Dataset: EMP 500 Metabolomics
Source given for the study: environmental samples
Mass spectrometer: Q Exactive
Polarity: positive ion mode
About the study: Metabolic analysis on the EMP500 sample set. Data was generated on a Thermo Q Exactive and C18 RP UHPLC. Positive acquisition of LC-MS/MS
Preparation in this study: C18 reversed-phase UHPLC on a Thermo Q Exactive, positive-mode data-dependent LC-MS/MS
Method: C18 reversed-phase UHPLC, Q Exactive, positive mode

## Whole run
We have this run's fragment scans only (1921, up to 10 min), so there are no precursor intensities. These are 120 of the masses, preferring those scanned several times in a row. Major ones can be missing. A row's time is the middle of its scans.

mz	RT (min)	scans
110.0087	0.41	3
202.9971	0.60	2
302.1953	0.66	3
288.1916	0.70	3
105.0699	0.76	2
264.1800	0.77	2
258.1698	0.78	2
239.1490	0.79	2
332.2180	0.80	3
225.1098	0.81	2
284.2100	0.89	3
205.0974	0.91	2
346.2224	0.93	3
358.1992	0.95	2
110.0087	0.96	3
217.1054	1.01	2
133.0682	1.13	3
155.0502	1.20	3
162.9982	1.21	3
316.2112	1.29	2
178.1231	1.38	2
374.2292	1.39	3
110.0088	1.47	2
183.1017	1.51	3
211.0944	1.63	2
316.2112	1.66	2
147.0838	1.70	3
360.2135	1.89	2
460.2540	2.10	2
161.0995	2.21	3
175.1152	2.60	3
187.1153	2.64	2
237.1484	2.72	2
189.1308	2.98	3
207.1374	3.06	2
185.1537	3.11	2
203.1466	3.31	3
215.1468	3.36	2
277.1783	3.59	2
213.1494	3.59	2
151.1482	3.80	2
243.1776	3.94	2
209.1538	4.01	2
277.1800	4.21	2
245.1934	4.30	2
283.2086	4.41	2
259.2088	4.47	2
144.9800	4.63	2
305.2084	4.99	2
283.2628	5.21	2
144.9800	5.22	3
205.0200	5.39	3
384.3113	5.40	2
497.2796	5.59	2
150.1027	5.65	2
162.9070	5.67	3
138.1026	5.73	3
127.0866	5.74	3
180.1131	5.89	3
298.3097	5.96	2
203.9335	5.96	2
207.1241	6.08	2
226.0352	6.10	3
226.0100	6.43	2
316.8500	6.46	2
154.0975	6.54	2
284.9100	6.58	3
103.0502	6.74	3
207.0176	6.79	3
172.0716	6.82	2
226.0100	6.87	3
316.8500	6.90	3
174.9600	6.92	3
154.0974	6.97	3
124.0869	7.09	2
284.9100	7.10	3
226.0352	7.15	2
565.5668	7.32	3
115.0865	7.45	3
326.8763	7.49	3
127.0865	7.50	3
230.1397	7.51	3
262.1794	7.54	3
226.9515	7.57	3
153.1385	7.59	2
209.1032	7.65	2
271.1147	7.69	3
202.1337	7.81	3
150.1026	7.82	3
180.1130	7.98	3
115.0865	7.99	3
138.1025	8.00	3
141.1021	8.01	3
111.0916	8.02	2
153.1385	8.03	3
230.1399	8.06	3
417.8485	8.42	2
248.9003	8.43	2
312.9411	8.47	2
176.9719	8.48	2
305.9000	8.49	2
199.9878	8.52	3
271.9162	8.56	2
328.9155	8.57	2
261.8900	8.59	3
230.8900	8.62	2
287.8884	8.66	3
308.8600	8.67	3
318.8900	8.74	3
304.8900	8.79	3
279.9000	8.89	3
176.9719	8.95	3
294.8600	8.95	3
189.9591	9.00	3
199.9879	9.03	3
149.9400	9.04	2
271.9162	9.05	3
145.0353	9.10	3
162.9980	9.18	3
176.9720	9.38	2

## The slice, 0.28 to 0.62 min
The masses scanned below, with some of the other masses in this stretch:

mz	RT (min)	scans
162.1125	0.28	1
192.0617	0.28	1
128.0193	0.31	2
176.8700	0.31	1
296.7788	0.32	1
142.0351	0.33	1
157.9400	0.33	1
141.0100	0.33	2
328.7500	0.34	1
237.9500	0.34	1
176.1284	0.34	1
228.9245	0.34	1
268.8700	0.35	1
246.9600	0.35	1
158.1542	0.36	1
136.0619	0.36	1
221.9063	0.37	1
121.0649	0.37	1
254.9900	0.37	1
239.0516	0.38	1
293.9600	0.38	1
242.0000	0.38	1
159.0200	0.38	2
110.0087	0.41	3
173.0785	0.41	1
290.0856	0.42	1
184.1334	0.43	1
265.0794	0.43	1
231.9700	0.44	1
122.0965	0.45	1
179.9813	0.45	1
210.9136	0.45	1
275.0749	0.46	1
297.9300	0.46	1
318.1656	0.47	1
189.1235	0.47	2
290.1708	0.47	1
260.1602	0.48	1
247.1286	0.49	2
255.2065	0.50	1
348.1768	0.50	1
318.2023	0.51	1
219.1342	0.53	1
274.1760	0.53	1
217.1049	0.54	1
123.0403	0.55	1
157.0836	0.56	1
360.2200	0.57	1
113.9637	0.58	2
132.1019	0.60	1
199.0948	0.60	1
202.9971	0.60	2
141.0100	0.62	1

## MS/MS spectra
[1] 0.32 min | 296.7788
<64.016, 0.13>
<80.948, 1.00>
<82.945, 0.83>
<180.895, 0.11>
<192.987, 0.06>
Likely inorganic or metal-containing ion. Confidence 0.80.

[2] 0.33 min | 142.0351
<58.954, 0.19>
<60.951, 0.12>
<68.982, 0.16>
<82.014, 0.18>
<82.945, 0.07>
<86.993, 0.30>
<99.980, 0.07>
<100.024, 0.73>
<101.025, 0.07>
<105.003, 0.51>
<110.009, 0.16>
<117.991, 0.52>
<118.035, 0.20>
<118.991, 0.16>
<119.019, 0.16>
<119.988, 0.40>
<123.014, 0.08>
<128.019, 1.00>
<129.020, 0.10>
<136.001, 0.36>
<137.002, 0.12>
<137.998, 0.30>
Likely magnesium adduct ion: MgC4H8NO3+. Confidence 0.70.

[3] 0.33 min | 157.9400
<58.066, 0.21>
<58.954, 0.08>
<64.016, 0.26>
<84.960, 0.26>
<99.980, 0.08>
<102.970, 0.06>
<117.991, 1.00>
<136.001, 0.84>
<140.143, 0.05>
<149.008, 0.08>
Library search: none. No confident formula.

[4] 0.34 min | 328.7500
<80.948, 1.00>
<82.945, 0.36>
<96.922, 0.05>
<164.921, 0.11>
Likely inorganic or metal-containing ion. Confidence 0.80.

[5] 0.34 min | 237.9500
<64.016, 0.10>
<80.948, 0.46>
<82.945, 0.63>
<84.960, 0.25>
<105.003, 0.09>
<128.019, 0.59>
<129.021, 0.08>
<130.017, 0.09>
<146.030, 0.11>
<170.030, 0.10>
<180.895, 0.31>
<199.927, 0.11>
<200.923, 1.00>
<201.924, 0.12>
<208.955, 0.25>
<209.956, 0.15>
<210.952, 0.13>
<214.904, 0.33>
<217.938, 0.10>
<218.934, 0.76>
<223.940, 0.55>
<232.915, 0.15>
Likely inorganic or metal-containing ion. Confidence 0.80.

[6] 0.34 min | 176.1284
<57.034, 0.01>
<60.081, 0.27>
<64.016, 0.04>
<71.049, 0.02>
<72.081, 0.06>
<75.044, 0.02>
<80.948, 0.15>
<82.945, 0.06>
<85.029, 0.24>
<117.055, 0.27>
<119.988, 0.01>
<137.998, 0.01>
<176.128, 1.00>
Level 3: related to the [M+H]+ ion of Carnitine, C[N+](C)(C)CC(O)CC(=O)[O-], with +CH2 (+14.0157 Da). Formula C8H17NO3, [M+H]+. Treat the relationship as a lead only.
Peak formulas, by exact mass:
- m/z 57.034 C3H5O+
- m/z 60.081 C3H10N+
- m/z 71.049 C4H7O+
- m/z 72.081 C4H10N+
- m/z 75.044 C3H7O2+
- m/z 85.029 C4H5O2+
- m/z 117.055 C5H9O3+ (loss of C3H9N)
- m/z 176.128 C8H18NO3+ (precursor)

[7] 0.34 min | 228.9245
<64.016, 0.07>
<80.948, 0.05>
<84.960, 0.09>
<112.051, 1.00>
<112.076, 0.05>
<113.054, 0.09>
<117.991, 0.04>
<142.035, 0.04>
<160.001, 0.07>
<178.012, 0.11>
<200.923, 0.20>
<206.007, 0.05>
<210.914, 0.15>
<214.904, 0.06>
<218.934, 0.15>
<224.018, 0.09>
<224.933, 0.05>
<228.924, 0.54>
Likely inorganic or metal-containing ion. Confidence 0.80.

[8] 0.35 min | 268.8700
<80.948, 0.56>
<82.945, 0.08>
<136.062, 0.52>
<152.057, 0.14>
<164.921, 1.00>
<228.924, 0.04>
Likely inorganic or metal-containing ion. A better scan would help confirm this. Confidence 0.78.

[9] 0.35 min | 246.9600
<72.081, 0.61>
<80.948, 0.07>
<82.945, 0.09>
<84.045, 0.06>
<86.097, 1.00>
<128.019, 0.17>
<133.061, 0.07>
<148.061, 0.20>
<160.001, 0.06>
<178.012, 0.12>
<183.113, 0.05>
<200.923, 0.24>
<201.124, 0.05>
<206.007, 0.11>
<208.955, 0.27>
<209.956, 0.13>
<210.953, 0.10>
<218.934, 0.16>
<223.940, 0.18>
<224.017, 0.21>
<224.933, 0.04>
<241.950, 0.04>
Likely inorganic or metal-containing ion. A better scan would help confirm this. Confidence 0.78.

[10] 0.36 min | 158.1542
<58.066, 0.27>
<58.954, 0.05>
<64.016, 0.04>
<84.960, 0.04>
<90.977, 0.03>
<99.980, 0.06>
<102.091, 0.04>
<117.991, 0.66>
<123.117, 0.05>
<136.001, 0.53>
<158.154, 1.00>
Ion formula probably C9H20NO+.

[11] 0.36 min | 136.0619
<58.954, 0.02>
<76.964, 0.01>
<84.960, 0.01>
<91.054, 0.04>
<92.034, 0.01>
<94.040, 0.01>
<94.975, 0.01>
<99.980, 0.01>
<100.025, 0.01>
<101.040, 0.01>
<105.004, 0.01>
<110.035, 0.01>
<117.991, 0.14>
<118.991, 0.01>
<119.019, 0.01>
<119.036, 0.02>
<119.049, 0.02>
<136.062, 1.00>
Composition C5H6N5+; not identified further.

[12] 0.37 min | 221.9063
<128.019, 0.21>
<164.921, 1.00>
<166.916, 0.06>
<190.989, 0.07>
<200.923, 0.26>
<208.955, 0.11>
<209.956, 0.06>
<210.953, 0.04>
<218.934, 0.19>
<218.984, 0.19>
Likely inorganic or metal-containing ion. Confidence 0.65.

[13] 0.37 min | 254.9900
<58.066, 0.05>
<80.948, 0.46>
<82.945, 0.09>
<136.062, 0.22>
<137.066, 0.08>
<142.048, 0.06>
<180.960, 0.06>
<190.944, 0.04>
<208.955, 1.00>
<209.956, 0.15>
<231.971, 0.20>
Likely inorganic or metal-containing ion. Confidence 0.80.

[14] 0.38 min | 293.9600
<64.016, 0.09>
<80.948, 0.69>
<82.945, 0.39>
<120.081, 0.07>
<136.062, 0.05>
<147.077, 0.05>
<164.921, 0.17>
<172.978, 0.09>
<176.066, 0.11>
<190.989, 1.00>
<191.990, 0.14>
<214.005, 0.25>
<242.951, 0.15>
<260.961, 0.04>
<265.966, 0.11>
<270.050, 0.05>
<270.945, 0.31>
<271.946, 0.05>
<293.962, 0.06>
Likely inorganic or metal-containing ion. Confidence 0.80.

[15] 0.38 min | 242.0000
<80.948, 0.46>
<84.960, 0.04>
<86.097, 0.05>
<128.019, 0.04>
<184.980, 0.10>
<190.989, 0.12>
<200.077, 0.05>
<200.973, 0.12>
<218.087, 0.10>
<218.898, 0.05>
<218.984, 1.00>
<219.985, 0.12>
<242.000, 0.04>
Likely inorganic or metal-containing ion. Confidence 0.80.

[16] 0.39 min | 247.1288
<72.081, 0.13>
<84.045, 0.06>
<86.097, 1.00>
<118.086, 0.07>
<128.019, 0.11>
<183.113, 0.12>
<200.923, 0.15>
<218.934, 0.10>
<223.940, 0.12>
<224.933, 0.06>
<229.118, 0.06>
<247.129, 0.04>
C10H19N2O5+; most likely C10H18N2O5 as [M+H]+. No structure assigned. A better scan would help confirm this. Confidence 0.93.
Peak formulas, by exact mass:
- m/z 72.081 C4H10N+
- m/z 84.045 C4H6NO+
- m/z 86.097 C5H12N+
- m/z 118.086 C5H12NO2+
- m/z 183.113 C9H15N2O2+ (loss of CH2O2 + H2O)
- m/z 229.118 C10H17N2O4+ (loss of H2O)
- m/z 247.129 C10H19N2O5+ (precursor)
Possible structures for C10H18N2O5 [M+H]+ (probability):
- Ile-Asp, CCC(C)C(N)C(=O)NC(CC(=O)O)C(=O)O 0.11
- Leu-Asp, CC(C)CC(N)C(=O)NC(CC(=O)O)C(=O)O 0.10
- Asp-Ile, CCC(C)C(NC(=O)C(N)CC(=O)O)C(=O)O 0.06
- not listed 0.73

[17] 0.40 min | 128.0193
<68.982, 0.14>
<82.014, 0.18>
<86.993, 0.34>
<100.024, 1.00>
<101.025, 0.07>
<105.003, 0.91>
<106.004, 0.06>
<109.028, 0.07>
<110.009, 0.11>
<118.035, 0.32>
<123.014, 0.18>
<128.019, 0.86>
Likely magnesium adduct ion: MgC3H6NO3+. Confidence 0.73.

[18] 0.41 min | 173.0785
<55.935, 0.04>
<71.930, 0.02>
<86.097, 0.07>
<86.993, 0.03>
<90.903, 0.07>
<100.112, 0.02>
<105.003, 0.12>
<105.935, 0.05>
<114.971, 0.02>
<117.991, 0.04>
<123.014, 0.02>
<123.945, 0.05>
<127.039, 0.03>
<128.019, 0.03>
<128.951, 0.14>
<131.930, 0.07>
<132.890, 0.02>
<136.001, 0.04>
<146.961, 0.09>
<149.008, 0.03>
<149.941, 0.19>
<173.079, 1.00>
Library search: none. No confident formula. Low-mass fragments fit 127.039 C6H7O3+.

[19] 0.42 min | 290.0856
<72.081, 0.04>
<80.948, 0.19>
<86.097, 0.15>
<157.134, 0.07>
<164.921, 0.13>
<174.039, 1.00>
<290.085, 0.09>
C10H13N5NaO4+; most likely C10H13N5O4 as [M+Na]+. No structure assigned. Confidence 0.94.
Peak formulas, by exact mass:
- m/z 72.081 C4H10N+
- m/z 174.039 C5H5N5NaO+
- m/z 290.085 C10H13N5NaO4+ (precursor)
Possible structures for C10H13N5O4 [M+Na]+ (probability):
- 2'-Deoxyguanosine, N=c1nc(O)c2ncn(C3CC(O)C(CO)O3)c2[nH]1 0.17
- Nc1nc(=O)c2ncn(C3OC(CO)CC3O)c2[nH]1 0.03
- not listed 0.80

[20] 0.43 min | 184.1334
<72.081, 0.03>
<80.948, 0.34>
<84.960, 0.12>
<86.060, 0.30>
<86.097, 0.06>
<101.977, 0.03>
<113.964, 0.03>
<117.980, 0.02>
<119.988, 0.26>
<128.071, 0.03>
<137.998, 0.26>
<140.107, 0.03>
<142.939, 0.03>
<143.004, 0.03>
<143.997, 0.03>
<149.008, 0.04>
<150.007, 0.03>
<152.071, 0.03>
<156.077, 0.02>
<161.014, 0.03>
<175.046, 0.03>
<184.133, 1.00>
Ion formula probably C10H18NO2+. A better scan would help confirm this.

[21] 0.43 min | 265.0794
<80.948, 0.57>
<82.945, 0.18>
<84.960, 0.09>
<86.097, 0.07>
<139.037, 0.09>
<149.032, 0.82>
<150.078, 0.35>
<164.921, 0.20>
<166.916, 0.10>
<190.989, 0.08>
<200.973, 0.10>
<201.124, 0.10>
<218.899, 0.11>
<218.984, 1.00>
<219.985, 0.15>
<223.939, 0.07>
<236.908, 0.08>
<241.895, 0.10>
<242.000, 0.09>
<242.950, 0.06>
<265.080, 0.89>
Ion formula probably C10H14N2NaO5+. A better scan would help confirm this. Much of the strong signal is not assigned to this ion.

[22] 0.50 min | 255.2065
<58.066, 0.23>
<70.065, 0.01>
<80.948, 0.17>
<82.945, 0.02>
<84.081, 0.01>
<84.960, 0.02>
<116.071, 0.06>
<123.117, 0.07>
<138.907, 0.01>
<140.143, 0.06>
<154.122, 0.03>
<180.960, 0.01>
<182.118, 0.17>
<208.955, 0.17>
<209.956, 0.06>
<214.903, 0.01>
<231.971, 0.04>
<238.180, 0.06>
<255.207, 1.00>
Composition C14H27N2O2+; not identified further. Confidence 0.99.
Peak formulas, by exact mass:
- m/z 58.066 C3H8N+
- m/z 70.065 C4H8N+
- m/z 84.081 C5H10N+
- m/z 116.071 C5H10NO2+
- m/z 123.117 C9H15+
- m/z 140.143 C9H18N+
- m/z 154.122 C9H16NO+
- m/z 182.118 C10H16NO2+ (loss of C4H11N)
- m/z 238.180 C14H24NO2+ (loss of NH3)
- m/z 255.207 C14H27N2O2+ (precursor)

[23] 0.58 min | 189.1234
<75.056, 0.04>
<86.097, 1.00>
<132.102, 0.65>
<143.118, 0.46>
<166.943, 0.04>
C8H17N2O3+; most likely C8H16N2O3 as [M+H]+. No structure assigned. Confidence 0.97. Likely class: Carboxylic acids and derivatives.
Peak formulas, by exact mass:
- m/z 75.056 C2H7N2O+
- m/z 86.097 C5H12N+
- m/z 132.102 C6H14NO2+ (loss of C2H3NO)
- m/z 143.118 C7H15N2O+ (loss of CH2O2)
Possible structures for C8H16N2O3 [M+H]+ (probability):
- Gly-Ile, CCC(C)C(NC(=O)CN)C(=O)O 0.15
- Gly-Leu, CC(C)CC(NC(=O)CN)C(=O)O 0.12
- not listed 0.73

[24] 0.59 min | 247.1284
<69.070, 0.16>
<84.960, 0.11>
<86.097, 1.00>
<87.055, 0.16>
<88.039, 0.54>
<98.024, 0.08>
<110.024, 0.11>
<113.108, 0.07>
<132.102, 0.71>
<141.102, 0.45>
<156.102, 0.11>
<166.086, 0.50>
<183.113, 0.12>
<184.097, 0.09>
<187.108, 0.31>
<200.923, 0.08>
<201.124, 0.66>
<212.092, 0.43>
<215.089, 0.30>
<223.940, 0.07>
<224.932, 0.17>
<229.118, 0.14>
C10H19N2O5+; most likely C10H18N2O5 as [M+H]+. No structure assigned. Confidence 0.96.
Peak formulas, by exact mass:
- m/z 69.070 C5H9+
- m/z 86.097 C5H12N+
- m/z 87.055 C3H7N2O+
- m/z 88.039 C3H6NO2+
- m/z 98.024 C4H4NO2+
- m/z 110.024 C5H4NO2+
- m/z 113.108 C6H13N2+
- m/z 132.102 C6H14NO2+
- m/z 141.102 C7H13N2O+
- m/z 156.102 C8H14NO2+ (loss of C2H5NO3)
- m/z 166.086 C9H12NO2+
- m/z 183.113 C9H15N2O2+ (loss of CH2O2 + H2O)
- m/z 184.097 C9H14NO3+ (loss of CH5NO2)
- m/z 187.108 C8H15N2O3+ (loss of C2H4O2)
- m/z 201.124 C9H17N2O3+ (loss of CH2O2)
- m/z 212.092 C10H14NO4+ (loss of H2O + NH3)
- m/z 229.118 C10H17N2O4+ (loss of H2O)
Possible structures for C10H18N2O5 [M+H]+ (probability):
- Asp-Ile, CCC(C)C(NC(=O)C(N)CC(=O)O)C(=O)O 0.16
- aspartylleucine, CC(C)CC(NC(=O)C(N)CC(=O)O)C(=O)O 0.10
- not listed 0.74

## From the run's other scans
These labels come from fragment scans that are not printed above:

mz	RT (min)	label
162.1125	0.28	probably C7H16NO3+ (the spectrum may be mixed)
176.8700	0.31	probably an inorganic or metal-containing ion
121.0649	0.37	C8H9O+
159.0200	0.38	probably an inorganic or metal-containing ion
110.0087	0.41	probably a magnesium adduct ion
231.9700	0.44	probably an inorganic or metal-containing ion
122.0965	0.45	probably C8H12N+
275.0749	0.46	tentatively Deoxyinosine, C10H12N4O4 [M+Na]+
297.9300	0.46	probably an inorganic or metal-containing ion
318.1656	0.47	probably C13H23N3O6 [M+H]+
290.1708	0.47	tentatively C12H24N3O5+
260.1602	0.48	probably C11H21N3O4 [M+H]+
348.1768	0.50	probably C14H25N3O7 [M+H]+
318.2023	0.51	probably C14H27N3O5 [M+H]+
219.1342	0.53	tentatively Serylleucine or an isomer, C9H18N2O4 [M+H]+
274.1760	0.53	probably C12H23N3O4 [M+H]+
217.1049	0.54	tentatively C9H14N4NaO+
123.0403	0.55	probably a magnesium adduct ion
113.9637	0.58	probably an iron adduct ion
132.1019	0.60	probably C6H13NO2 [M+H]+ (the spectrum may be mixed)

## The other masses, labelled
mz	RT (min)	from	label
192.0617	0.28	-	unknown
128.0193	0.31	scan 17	probably a magnesium adduct ion
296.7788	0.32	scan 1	probably an inorganic or metal-containing ion
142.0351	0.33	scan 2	probably a magnesium adduct ion
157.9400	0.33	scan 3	unknown
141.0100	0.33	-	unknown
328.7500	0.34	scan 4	probably an inorganic or metal-containing ion
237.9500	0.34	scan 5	probably an inorganic or metal-containing ion
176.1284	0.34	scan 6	probably C8H17NO3 [M+H]+
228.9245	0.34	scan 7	probably an inorganic or metal-containing ion
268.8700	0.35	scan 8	probably an inorganic or metal-containing ion
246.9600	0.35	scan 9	probably an inorganic or metal-containing ion
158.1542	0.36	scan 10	tentatively C9H20NO+
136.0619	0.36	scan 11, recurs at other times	probably C5H6N5+ (perhaps background, or a peak's tail)
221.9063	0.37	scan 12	probably an inorganic or metal-containing ion
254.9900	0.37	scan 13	probably an inorganic or metal-containing ion
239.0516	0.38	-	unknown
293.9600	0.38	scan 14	probably an inorganic or metal-containing ion
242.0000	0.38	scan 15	probably an inorganic or metal-containing ion
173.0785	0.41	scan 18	unknown
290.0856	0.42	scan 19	probably C10H13N5O4 [M+Na]+
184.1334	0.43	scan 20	tentatively C10H18NO2+
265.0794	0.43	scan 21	tentatively C10H14N2NaO5+ (the spectrum may be mixed)
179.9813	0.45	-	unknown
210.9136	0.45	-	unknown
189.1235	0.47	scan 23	probably C8H16N2O3 [M+H]+
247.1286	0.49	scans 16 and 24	probably C10H18N2O5 [M+H]+
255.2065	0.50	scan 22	C14H27N2O2+
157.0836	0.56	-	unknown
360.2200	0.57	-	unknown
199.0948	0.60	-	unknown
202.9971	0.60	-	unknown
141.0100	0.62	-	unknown